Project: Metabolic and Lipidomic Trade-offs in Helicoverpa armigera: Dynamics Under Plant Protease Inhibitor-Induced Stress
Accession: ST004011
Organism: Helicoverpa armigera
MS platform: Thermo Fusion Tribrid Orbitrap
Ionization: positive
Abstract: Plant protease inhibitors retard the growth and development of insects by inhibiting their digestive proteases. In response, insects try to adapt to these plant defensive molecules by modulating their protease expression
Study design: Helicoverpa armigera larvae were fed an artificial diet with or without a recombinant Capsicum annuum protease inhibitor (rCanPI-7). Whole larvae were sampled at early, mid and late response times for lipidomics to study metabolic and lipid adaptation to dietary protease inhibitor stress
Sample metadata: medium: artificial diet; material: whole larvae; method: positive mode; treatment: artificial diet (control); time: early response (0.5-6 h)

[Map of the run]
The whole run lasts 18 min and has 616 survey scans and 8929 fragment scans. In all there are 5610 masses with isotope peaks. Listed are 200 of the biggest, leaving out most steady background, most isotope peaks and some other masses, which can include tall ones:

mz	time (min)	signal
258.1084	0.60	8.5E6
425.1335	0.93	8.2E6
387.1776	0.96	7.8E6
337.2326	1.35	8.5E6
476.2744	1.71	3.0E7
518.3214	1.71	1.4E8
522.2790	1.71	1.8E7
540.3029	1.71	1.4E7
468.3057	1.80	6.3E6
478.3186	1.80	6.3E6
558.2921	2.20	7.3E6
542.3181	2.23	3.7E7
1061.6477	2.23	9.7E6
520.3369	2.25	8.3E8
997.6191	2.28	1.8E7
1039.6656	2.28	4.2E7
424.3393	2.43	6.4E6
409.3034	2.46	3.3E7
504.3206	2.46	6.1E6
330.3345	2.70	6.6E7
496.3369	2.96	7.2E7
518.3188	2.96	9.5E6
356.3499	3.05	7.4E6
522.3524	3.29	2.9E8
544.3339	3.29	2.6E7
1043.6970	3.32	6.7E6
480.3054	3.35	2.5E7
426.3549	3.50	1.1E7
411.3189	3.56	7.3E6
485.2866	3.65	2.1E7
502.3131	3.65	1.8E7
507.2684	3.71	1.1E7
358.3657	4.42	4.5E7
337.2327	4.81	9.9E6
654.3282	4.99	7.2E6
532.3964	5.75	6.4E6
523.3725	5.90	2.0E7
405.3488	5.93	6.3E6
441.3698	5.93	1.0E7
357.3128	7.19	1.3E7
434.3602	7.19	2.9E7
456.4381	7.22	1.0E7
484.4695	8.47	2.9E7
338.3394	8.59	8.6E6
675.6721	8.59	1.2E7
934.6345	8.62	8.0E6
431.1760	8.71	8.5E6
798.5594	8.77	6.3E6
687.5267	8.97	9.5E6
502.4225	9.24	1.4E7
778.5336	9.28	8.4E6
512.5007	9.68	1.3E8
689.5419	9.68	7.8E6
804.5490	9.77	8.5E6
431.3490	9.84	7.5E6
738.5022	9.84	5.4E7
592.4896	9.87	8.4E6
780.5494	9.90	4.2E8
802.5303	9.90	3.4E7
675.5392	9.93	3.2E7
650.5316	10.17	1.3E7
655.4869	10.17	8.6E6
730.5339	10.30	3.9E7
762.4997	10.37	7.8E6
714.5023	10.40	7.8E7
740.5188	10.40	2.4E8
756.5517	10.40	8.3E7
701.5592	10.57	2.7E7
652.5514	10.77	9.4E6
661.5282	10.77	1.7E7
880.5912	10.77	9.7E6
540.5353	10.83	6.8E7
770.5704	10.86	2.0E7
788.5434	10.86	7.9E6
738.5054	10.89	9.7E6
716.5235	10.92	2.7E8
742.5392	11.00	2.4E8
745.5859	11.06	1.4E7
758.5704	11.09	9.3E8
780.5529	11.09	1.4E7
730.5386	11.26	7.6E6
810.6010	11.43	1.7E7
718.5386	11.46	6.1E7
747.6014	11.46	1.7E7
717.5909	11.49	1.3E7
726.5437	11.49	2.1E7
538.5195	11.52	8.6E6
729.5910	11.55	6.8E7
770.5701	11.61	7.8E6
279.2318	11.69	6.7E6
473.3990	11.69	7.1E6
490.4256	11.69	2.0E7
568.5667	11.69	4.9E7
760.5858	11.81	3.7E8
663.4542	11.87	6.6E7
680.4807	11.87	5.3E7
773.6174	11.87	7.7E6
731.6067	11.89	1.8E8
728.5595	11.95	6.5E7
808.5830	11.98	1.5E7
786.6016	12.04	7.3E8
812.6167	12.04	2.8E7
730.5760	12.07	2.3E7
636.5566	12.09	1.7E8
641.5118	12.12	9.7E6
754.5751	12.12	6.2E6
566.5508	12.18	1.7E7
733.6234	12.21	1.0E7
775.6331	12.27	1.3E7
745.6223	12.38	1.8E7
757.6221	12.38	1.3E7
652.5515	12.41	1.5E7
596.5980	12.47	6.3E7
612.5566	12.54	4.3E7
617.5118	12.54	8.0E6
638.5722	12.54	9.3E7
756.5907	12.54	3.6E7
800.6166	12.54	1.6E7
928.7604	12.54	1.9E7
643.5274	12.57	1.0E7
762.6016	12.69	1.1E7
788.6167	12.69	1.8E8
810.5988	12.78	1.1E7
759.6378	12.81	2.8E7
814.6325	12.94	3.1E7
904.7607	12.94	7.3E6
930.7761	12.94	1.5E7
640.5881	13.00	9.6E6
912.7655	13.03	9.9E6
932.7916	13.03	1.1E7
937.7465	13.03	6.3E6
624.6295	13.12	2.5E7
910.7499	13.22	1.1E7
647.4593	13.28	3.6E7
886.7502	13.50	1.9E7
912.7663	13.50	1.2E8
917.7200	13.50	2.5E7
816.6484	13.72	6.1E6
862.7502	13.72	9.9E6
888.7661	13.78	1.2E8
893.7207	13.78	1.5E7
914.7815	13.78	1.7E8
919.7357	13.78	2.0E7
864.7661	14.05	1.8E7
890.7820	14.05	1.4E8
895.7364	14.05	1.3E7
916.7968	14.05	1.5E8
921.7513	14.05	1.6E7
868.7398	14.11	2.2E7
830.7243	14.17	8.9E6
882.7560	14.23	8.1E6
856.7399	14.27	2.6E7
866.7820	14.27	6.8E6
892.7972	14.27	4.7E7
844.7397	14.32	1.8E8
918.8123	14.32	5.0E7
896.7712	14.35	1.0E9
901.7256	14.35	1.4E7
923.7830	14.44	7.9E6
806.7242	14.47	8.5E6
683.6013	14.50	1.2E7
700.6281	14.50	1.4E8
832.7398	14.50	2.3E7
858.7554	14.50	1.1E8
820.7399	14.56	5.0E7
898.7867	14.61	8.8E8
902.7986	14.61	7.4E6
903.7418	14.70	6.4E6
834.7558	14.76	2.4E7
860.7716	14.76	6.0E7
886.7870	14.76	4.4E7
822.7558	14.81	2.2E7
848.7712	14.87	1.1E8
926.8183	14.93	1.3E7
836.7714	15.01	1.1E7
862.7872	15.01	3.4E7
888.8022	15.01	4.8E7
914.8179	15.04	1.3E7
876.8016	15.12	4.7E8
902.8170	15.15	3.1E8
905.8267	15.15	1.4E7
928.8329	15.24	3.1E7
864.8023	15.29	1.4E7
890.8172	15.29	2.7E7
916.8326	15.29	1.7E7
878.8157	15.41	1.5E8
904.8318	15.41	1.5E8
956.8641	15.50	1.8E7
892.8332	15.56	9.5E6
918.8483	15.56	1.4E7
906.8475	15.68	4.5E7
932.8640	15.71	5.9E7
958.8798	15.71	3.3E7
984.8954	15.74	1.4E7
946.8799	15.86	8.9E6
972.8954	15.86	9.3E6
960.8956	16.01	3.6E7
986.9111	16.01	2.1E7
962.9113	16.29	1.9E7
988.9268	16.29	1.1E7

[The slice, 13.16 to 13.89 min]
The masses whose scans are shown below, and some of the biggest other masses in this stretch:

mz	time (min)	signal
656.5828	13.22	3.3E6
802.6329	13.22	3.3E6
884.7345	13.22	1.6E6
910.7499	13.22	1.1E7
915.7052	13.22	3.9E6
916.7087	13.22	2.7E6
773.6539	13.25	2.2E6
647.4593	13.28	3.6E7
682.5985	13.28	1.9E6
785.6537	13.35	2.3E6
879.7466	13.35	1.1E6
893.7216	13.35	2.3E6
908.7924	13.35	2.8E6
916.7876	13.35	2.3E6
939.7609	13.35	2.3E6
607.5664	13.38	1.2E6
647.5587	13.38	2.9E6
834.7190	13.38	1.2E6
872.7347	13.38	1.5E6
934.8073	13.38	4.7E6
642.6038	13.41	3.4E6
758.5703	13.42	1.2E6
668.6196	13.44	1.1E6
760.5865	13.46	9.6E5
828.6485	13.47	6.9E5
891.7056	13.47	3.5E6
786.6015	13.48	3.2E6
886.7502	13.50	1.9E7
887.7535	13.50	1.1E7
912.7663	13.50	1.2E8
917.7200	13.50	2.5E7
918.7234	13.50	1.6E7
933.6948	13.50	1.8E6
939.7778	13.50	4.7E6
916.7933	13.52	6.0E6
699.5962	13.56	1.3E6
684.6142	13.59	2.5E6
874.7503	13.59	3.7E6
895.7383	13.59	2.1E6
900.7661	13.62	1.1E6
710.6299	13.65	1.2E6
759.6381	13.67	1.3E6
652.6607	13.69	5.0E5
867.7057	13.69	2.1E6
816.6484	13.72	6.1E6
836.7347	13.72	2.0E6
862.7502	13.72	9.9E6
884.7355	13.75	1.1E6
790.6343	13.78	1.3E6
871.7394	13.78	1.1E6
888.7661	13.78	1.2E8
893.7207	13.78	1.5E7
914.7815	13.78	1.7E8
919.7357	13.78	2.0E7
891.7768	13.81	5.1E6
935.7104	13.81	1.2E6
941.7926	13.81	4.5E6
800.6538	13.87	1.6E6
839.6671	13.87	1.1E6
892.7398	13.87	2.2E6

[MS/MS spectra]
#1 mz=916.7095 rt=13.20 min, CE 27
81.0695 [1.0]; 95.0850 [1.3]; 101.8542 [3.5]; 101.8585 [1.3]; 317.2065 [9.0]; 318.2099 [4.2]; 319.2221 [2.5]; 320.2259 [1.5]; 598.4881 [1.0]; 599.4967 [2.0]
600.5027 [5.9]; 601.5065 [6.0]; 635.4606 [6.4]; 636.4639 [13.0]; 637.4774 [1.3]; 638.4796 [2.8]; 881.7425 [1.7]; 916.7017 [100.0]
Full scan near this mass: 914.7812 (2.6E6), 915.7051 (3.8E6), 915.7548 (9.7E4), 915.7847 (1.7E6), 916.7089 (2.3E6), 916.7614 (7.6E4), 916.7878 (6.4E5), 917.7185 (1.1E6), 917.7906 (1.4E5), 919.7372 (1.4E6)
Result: Ion formula probably C57H96NaO7+.

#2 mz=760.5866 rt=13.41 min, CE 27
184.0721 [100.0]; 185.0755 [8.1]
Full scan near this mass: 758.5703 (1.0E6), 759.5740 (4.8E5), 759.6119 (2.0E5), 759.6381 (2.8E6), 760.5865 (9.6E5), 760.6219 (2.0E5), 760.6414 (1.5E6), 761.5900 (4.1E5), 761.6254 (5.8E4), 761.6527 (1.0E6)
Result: C42H83NO8P+; most likely C42H82NO8P as [M+H]+. No structure assigned. Estimated probability 0.93. Class: Glycerophospholipids.
Assigned peaks: m/z 184.0721 C5H15NO4P+

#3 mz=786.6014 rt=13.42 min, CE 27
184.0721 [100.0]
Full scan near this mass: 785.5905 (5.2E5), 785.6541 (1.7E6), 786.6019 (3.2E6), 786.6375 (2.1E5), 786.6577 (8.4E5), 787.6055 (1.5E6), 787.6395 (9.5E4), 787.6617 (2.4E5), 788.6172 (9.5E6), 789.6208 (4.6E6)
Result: The ion is C44H85NO8P+. Estimated probability 1.00. Class: Glycerophospholipids.
Assigned peaks: m/z 184.0721 C5H15NO4P+

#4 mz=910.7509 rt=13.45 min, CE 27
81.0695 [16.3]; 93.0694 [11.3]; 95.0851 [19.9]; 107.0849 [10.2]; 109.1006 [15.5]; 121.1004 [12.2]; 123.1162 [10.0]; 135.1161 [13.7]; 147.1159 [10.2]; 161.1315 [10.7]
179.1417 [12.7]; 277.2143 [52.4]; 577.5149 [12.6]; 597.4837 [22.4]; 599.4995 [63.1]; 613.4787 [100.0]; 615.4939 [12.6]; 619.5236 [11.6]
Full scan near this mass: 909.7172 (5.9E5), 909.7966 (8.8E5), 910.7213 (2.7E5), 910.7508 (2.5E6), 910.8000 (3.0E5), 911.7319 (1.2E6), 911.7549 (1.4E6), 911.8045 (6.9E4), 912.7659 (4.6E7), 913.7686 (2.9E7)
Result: Ion formula probably C57H100NO7+.
Assigned peaks: m/z 619.5236 C39H71O5+ | m/z 615.4939 C39H67O5+ | m/z 613.4787 C39H65O5+ | m/z 599.4995 C39H67O4+ | m/z 597.4837 C39H65O4+ | m/z 577.5149 C37H69O4+ | m/z 277.2143 C18H29O2+ | m/z 179.1417 C12H19O+ | m/z 161.1315 C12H17+ | m/z 147.1159 C11H15+ | m/z 135.1161 C10H15+ | m/z 123.1162 C9H15+ | m/z 121.1004 C9H13+ | m/z 109.1006 C8H13+ | m/z 107.0849 C8H11+ | m/z 95.0851 C7H11+ | m/z 93.0694 C7H9+ | m/z 81.0695 C6H9+

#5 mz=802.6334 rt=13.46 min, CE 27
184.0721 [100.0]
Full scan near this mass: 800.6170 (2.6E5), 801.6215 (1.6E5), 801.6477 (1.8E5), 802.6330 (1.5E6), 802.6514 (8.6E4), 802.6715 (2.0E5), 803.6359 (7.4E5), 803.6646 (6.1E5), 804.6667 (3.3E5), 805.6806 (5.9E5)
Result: Lipid: PC 37:1 (C45H88NO8P, [M+H]+).
Assigned peaks: m/z 184.0721 C5H15NO4P+

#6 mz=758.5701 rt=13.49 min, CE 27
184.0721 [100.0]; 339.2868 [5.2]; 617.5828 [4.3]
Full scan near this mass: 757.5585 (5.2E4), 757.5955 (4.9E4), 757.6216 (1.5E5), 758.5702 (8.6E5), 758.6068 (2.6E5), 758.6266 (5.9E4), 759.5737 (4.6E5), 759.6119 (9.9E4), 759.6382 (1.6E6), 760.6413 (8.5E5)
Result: phosphatidylcholine; PC 34:2; C42H80NO8P; [M+H]+.
Assigned peaks: m/z 617.5828 C41H77O3+ | m/z 339.2868 C21H39O3+ | m/z 184.0721 C5H15NO4P+

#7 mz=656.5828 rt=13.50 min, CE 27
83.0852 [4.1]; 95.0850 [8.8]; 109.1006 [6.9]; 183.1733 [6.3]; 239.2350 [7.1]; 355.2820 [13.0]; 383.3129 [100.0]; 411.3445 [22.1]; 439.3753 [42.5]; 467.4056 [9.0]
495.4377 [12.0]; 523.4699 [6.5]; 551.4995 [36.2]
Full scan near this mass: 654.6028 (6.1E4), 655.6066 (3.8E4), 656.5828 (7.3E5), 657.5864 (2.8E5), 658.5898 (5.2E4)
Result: Level 3: TG 36:0 | C39H74O6 | [M+NH4]+.
Assigned peaks: m/z 551.4995 C35H67O4+ | m/z 523.4699 C33H63O4+ | m/z 495.4377 C31H59O4+ | m/z 467.4056 C29H55O4+ | m/z 439.3753 C27H51O4+ | m/z 411.3445 C25H47O4+ | m/z 383.3129 C23H43O4+ | m/z 355.2820 C21H39O4+ | m/z 239.2350 C16H31O+ | m/z 183.1733 C12H23O+ | m/z 109.1006 C8H13+ | m/z 95.0850 C7H11+ | m/z 83.0852 C6H11+

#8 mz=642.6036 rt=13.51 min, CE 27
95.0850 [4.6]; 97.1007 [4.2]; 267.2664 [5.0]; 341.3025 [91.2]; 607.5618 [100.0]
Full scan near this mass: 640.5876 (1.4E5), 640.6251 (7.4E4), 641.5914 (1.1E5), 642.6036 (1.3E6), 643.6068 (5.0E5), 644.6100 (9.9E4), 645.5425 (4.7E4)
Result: The fragments point to diacylglycerol: DG 18:0_18:0, C39H76O5, [M+NH4]+.
Assigned peaks: m/z 607.5618 C39H75O4+ (loss of H2O + NH3) | m/z 341.3025 C21H41O3+ | m/z 267.2664 C18H35O+ | m/z 97.1007 C7H13+ | m/z 95.0850 C7H11+

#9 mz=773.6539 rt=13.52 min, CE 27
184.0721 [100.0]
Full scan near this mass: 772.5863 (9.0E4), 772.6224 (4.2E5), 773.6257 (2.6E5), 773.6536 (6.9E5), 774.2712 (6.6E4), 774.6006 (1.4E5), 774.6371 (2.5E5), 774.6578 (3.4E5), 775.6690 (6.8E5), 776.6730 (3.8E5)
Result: Lipid: SM 39:1;O2 (C44H89N2O6P, [M+H]+). Only the total of carbons and double bonds is known.
Assigned peaks: m/z 184.0721 C5H15NO4P+

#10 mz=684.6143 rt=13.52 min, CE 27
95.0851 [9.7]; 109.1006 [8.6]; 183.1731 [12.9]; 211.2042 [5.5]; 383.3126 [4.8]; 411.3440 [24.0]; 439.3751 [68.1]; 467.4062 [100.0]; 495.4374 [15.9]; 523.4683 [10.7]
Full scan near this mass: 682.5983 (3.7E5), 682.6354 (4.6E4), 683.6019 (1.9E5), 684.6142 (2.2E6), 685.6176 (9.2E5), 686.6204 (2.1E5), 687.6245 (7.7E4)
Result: [M+NH4]+ of TG 38:0, C41H78O6 (rule-based lipid annotation).
Assigned peaks: m/z 523.4683 C33H63O4+ | m/z 495.4374 C31H59O4+ | m/z 467.4062 C29H55O4+ | m/z 439.3751 C27H51O4+ | m/z 411.3440 C25H47O4+ | m/z 383.3126 C23H43O4+ | m/z 211.2042 C14H27O+ | m/z 183.1731 C12H23O+ | m/z 109.1006 C8H13+ | m/z 95.0851 C7H11+

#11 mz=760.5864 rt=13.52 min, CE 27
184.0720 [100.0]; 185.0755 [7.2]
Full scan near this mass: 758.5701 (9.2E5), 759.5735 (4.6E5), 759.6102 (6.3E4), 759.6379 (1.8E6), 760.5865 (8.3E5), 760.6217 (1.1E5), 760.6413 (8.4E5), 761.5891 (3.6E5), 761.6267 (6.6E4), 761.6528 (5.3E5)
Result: C42H83NO8P+; most likely C42H82NO8P as [M+H]+. No structure assigned. Estimated probability 0.93. Class: Glycerophospholipids.
Assigned peaks: m/z 184.0720 C5H15NO4P+

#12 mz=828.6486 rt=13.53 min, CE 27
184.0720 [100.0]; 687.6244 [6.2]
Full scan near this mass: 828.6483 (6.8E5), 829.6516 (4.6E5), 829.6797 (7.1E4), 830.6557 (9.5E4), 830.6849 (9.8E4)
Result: The ion is C47H91NO8P+. Estimated probability 1.00.
Assigned peaks: m/z 687.6244 C45H83O4+ | m/z 184.0720 C5H15NO4P+

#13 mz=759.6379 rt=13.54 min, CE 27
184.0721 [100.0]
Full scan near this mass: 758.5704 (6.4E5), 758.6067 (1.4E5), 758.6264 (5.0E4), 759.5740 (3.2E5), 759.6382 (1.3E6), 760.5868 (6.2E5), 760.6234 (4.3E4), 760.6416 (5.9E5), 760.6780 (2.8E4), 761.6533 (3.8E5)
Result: [M+H]+ of SM 38:1;O2, C43H87N2O6P. Estimated probability 1.00.
Assigned peaks: m/z 184.0721 C5H15NO4P+

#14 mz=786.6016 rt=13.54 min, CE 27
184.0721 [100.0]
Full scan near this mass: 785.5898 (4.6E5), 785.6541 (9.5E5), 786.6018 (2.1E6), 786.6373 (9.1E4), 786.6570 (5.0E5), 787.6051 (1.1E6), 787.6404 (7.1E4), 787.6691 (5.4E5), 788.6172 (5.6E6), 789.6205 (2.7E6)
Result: The ion is C44H85NO8P+. Estimated probability 1.00. Class: Glycerophospholipids.
Assigned peaks: m/z 184.0721 C5H15NO4P+

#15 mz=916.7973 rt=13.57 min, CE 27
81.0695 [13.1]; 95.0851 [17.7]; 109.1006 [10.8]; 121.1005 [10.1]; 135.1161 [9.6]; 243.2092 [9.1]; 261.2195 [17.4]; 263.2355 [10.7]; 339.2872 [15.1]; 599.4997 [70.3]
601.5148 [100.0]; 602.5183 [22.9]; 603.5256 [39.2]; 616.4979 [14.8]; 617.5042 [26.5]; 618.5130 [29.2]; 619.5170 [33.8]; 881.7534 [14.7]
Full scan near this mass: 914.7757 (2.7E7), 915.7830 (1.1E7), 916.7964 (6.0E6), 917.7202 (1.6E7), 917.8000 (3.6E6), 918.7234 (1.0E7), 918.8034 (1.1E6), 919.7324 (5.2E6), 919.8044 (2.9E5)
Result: The ion is C57H106NO7+. Estimated probability 0.97. Class: Glycerolipids.
Assigned peaks: m/z 881.7534 C57H101O6+ (loss of H2O + NH3) | m/z 601.5148 C39H69O4+ | m/z 599.4997 C39H67O4+ | m/z 339.2872 C21H39O3+ | m/z 263.2355 C18H31O+ | m/z 261.2195 C18H29O+ | m/z 243.2092 C18H27+ | m/z 135.1161 C10H15+ | m/z 121.1005 C9H13+ | m/z 109.1006 C8H13+ | m/z 95.0851 C7H11+ | m/z 81.0695 C6H9+

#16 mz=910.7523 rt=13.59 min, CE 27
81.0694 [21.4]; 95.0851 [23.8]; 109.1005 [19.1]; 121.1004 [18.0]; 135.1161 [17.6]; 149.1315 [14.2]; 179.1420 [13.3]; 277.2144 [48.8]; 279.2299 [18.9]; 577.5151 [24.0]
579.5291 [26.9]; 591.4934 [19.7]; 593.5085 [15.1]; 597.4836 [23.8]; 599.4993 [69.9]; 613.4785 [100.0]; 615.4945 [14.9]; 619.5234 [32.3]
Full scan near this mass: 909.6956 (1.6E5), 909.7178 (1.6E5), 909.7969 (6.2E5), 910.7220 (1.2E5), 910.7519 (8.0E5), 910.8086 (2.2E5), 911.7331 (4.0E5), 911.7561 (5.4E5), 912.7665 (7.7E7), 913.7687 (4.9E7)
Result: Ion formula probably C57H100NO7+.
Assigned peaks: m/z 619.5234 C39H71O5+ | m/z 615.4945 C39H67O5+ | m/z 613.4785 C39H65O5+ | m/z 599.4993 C39H67O4+ | m/z 597.4836 C39H65O4+ | m/z 593.5085 C37H69O5+ | m/z 591.4934 C37H67O5+ | m/z 579.5291 C37H71O4+ | m/z 577.5151 C37H69O4+ | m/z 279.2299 C18H31O2+ | m/z 277.2144 C18H29O2+ | m/z 179.1420 C12H19O+ | m/z 149.1315 C11H17+ | m/z 135.1161 C10H15+ | m/z 121.1004 C9H13+ | m/z 109.1005 C8H13+ | m/z 95.0851 C7H11+ | m/z 81.0694 C6H9+

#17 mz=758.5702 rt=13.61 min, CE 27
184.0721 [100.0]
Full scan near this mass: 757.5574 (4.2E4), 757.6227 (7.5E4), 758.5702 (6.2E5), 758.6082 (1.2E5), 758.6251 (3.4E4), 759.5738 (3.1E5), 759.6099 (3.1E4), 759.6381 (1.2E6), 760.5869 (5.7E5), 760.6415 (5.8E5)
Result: Level 3: PC 34:2 | C42H80NO8P | [M+H]+.
Assigned peaks: m/z 184.0721 C5H15NO4P+

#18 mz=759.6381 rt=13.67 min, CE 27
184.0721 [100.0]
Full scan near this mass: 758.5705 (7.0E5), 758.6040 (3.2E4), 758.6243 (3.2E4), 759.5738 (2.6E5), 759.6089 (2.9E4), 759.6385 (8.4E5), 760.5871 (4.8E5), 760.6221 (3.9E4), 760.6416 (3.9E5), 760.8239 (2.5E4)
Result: [M+H]+ of SM 38:1;O2, C43H87N2O6P. Estimated probability 1.00.
Assigned peaks: m/z 184.0721 C5H15NO4P+

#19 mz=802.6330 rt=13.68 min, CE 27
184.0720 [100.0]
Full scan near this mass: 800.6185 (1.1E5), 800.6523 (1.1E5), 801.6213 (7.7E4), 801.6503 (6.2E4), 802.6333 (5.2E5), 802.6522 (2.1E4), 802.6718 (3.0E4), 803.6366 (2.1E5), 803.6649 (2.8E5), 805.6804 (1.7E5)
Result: PC 37:1, C45H88NO8P, [M+H]+; phosphatidylcholine by its class-specific fragments.
Assigned peaks: m/z 184.0720 C5H15NO4P+

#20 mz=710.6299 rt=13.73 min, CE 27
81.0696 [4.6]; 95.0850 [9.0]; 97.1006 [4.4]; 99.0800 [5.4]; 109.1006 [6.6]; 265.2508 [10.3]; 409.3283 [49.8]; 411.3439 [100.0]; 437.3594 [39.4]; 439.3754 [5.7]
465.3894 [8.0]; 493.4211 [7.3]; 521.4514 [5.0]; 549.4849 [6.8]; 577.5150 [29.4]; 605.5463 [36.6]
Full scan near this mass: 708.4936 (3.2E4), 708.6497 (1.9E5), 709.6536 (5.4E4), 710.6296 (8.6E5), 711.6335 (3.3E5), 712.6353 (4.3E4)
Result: Lipid: TG 40:1 (C43H80O6, [M+NH4]+). Sum composition; the individual chains are not resolved.
Assigned peaks: m/z 605.5463 C39H73O4+ | m/z 577.5150 C37H69O4+ | m/z 549.4849 C35H65O4+ | m/z 521.4514 C33H61O4+ | m/z 493.4211 C31H57O4+ | m/z 465.3894 C29H53O4+ | m/z 439.3754 C27H51O4+ | m/z 437.3594 C27H49O4+ | m/z 411.3439 C25H47O4+ | m/z 409.3283 C25H45O4+ | m/z 265.2508 C18H33O+ | m/z 109.1006 C8H13+ | m/z 99.0800 C6H11O+ | m/z 97.1006 C7H13+ | m/z 95.0850 C7H11+ | m/z 81.0696 C6H9+

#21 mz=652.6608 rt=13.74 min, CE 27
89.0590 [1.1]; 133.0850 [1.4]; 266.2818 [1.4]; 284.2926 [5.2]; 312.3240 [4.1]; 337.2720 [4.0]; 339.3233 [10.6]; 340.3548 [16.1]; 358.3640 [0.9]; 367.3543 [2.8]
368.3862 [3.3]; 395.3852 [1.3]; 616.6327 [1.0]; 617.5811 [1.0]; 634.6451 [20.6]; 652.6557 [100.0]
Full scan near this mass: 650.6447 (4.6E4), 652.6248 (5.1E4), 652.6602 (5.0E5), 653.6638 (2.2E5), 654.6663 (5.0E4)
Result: C42H86NO3+; most likely C42H85NO3 as [M+H]+. No structure assigned. Estimated probability 0.98. Class: Sphingolipids.
Assigned peaks: m/z 652.6557 C42H86NO3+ (precursor) | m/z 634.6451 C42H84NO2+ (loss of H2O) | m/z 616.6327 C42H82NO+ (loss of 2 H2O) | m/z 395.3852 C26H51O2+ | m/z 368.3862 C24H50NO+ | m/z 367.3543 C24H47O2+ | m/z 358.3640 C22H48NO2+ | m/z 340.3548 C22H46NO+ | m/z 339.3233 C22H43O2+ | m/z 312.3240 C20H42NO+ | m/z 284.2926 C18H38NO+ | m/z 266.2818 C18H36N+

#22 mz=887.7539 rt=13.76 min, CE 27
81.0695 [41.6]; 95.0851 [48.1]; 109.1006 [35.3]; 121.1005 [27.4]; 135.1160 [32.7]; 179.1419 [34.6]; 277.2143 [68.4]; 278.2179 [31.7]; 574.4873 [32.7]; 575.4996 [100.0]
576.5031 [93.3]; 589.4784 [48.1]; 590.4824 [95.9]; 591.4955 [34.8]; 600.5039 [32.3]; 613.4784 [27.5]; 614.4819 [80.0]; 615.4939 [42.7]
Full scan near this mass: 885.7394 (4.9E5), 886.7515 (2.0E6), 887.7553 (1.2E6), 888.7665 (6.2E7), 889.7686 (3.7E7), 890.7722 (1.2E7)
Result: Ion formula probably C55H100NO7+.

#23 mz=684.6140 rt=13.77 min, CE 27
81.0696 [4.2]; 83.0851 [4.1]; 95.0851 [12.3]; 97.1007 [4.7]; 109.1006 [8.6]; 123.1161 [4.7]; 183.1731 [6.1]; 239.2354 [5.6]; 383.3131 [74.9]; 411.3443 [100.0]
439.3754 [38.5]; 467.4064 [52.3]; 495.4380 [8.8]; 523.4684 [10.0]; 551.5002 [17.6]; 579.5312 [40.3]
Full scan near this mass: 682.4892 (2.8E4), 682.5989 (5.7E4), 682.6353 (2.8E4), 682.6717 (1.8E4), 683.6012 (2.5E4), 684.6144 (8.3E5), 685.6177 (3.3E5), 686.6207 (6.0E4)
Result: [M+NH4]+ of TG 38:0, C41H78O6 (rule-based lipid annotation).
Assigned peaks: m/z 579.5312 C37H71O4+ | m/z 551.5002 C35H67O4+ | m/z 523.4684 C33H63O4+ | m/z 495.4380 C31H59O4+ | m/z 467.4064 C29H55O4+ | m/z 439.3754 C27H51O4+ | m/z 411.3443 C25H47O4+ | m/z 383.3131 C23H43O4+ | m/z 239.2354 C16H31O+ | m/z 183.1731 C12H23O+ | m/z 123.1161 C9H15+ | m/z 109.1006 C8H13+ | m/z 97.1007 C7H13+ | m/z 95.0851 C7H11+ | m/z 83.0851 C6H11+ | m/z 81.0696 C6H9+

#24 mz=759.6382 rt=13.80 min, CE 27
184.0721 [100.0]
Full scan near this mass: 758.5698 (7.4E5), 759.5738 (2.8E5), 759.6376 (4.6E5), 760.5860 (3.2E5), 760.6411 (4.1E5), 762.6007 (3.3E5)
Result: [M+H]+ of SM 38:1;O2, C43H87N2O6P. Estimated probability 1.00.
Assigned peaks: m/z 184.0721 C5H15NO4P+

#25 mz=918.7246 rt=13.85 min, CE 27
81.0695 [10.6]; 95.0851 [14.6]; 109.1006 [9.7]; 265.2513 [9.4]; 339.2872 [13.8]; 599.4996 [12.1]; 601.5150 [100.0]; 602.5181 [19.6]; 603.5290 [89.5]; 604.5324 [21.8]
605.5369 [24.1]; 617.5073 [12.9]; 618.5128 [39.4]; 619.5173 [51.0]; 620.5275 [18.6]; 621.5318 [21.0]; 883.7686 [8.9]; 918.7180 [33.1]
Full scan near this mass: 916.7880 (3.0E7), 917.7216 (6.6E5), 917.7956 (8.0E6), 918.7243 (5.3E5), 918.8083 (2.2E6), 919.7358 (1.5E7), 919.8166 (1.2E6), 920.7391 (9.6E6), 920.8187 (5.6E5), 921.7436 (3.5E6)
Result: Ion formula probably C57H98NaO7+. The spectrum may be mixed.

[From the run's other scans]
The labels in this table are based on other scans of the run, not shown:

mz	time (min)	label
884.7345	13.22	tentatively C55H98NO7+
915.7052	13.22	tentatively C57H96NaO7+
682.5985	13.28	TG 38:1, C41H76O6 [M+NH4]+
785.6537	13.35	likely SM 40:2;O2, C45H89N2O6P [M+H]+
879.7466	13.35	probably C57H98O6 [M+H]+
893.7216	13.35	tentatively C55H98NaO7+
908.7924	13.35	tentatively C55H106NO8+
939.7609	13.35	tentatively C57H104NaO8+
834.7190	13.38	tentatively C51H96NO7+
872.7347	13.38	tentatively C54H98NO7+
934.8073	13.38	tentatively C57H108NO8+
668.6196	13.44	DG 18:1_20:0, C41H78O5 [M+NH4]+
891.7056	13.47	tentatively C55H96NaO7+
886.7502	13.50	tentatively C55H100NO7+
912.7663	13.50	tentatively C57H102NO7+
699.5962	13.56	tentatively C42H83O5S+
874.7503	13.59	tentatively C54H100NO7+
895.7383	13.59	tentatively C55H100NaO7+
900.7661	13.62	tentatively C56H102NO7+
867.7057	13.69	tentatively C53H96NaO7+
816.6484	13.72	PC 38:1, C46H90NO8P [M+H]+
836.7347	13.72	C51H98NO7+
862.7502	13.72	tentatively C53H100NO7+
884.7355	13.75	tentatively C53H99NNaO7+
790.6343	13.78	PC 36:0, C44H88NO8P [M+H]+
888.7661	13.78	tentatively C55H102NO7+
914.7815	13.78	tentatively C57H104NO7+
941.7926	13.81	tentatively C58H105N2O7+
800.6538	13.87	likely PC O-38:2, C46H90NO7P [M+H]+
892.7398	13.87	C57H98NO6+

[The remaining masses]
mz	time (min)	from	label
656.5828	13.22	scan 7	TG 36:0, C39H74O6 [M+NH4]+
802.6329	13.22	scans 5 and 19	PC 37:1, C45H88NO8P [M+H]+
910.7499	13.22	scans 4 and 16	tentatively C57H100NO7+
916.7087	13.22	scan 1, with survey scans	probably an isotope peak of 915.7052
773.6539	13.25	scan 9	SM 39:1;O2, C44H89N2O6P [M+H]+
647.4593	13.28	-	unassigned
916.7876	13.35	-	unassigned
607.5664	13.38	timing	probably [M+H-H2O]+ of the molecule that gives 642.6038 (DG 18:0_18:0)
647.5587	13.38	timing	probably [M+Na]+ of the molecule that gives 642.6038 (DG 18:0_18:0)
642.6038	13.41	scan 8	DG 18:0_18:0, C39H76O5 [M+NH4]+
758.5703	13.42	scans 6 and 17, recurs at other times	PC 34:2, C42H80NO8P [M+H]+ (perhaps background, or a peak's tail)
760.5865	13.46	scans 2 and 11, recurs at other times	probably C42H82NO8P [M+H]+ (perhaps background, or a peak's tail)
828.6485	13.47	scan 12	C47H91NO8P+
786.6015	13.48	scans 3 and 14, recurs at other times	C44H85NO8P+ (perhaps background, or a peak's tail)
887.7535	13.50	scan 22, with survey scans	probably an isotope peak of 886.7502
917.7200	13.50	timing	probably [M+Na]+ of the molecule that gives 912.7663 (tentatively C57H98O7)
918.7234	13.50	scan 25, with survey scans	probably an isotope peak of 917.7200
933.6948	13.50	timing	probably [M+K]+ of the molecule that gives 912.7663 (tentatively C57H98O7)
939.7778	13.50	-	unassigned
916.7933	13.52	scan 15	C57H106NO7+
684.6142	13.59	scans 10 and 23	TG 38:0, C41H78O6 [M+NH4]+
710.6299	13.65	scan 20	TG 40:1, C43H80O6 [M+NH4]+
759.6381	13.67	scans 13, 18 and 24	SM 38:1;O2, C43H87N2O6P [M+H]+
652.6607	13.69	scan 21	probably C42H85NO3 [M+H]+
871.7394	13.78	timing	probably [M+H]+ of the molecule that gives 888.7661 (tentatively C55H98O7)
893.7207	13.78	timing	probably [M+Na]+ of the molecule that gives 888.7661 (tentatively C55H98O7)
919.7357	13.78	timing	probably [M+Na]+ of the molecule that gives 914.7815 (tentatively C57H100O7)
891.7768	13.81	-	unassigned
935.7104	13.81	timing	probably [M+K]+ of the molecule that gives 914.7815 (tentatively C57H100O7)
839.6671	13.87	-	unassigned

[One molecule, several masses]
- At 13.41 min, 3 masses probably come from one molecule, DG 18:0_18:0 (C39H76O5): 642.6038 [M+NH4]+, 647.5587 [M+Na]+ and 607.5664 [M+H-H2O]+.
- At 13.50 min, 3 masses probably come from one molecule, C57H98O7: 912.7663 [M+NH4]+, 917.7200 [M+Na]+ and 933.6948 [M+K]+.
- At 13.78 min, 3 masses probably come from one molecule, C57H100O7: 914.7815 [M+NH4]+, 919.7357 [M+Na]+ and 935.7104 [M+K]+.
- At 13.78 min, 3 masses probably come from one molecule, C55H98O7: 888.7661 [M+NH4]+, 871.7394 [M+H]+ and 893.7207 [M+Na]+.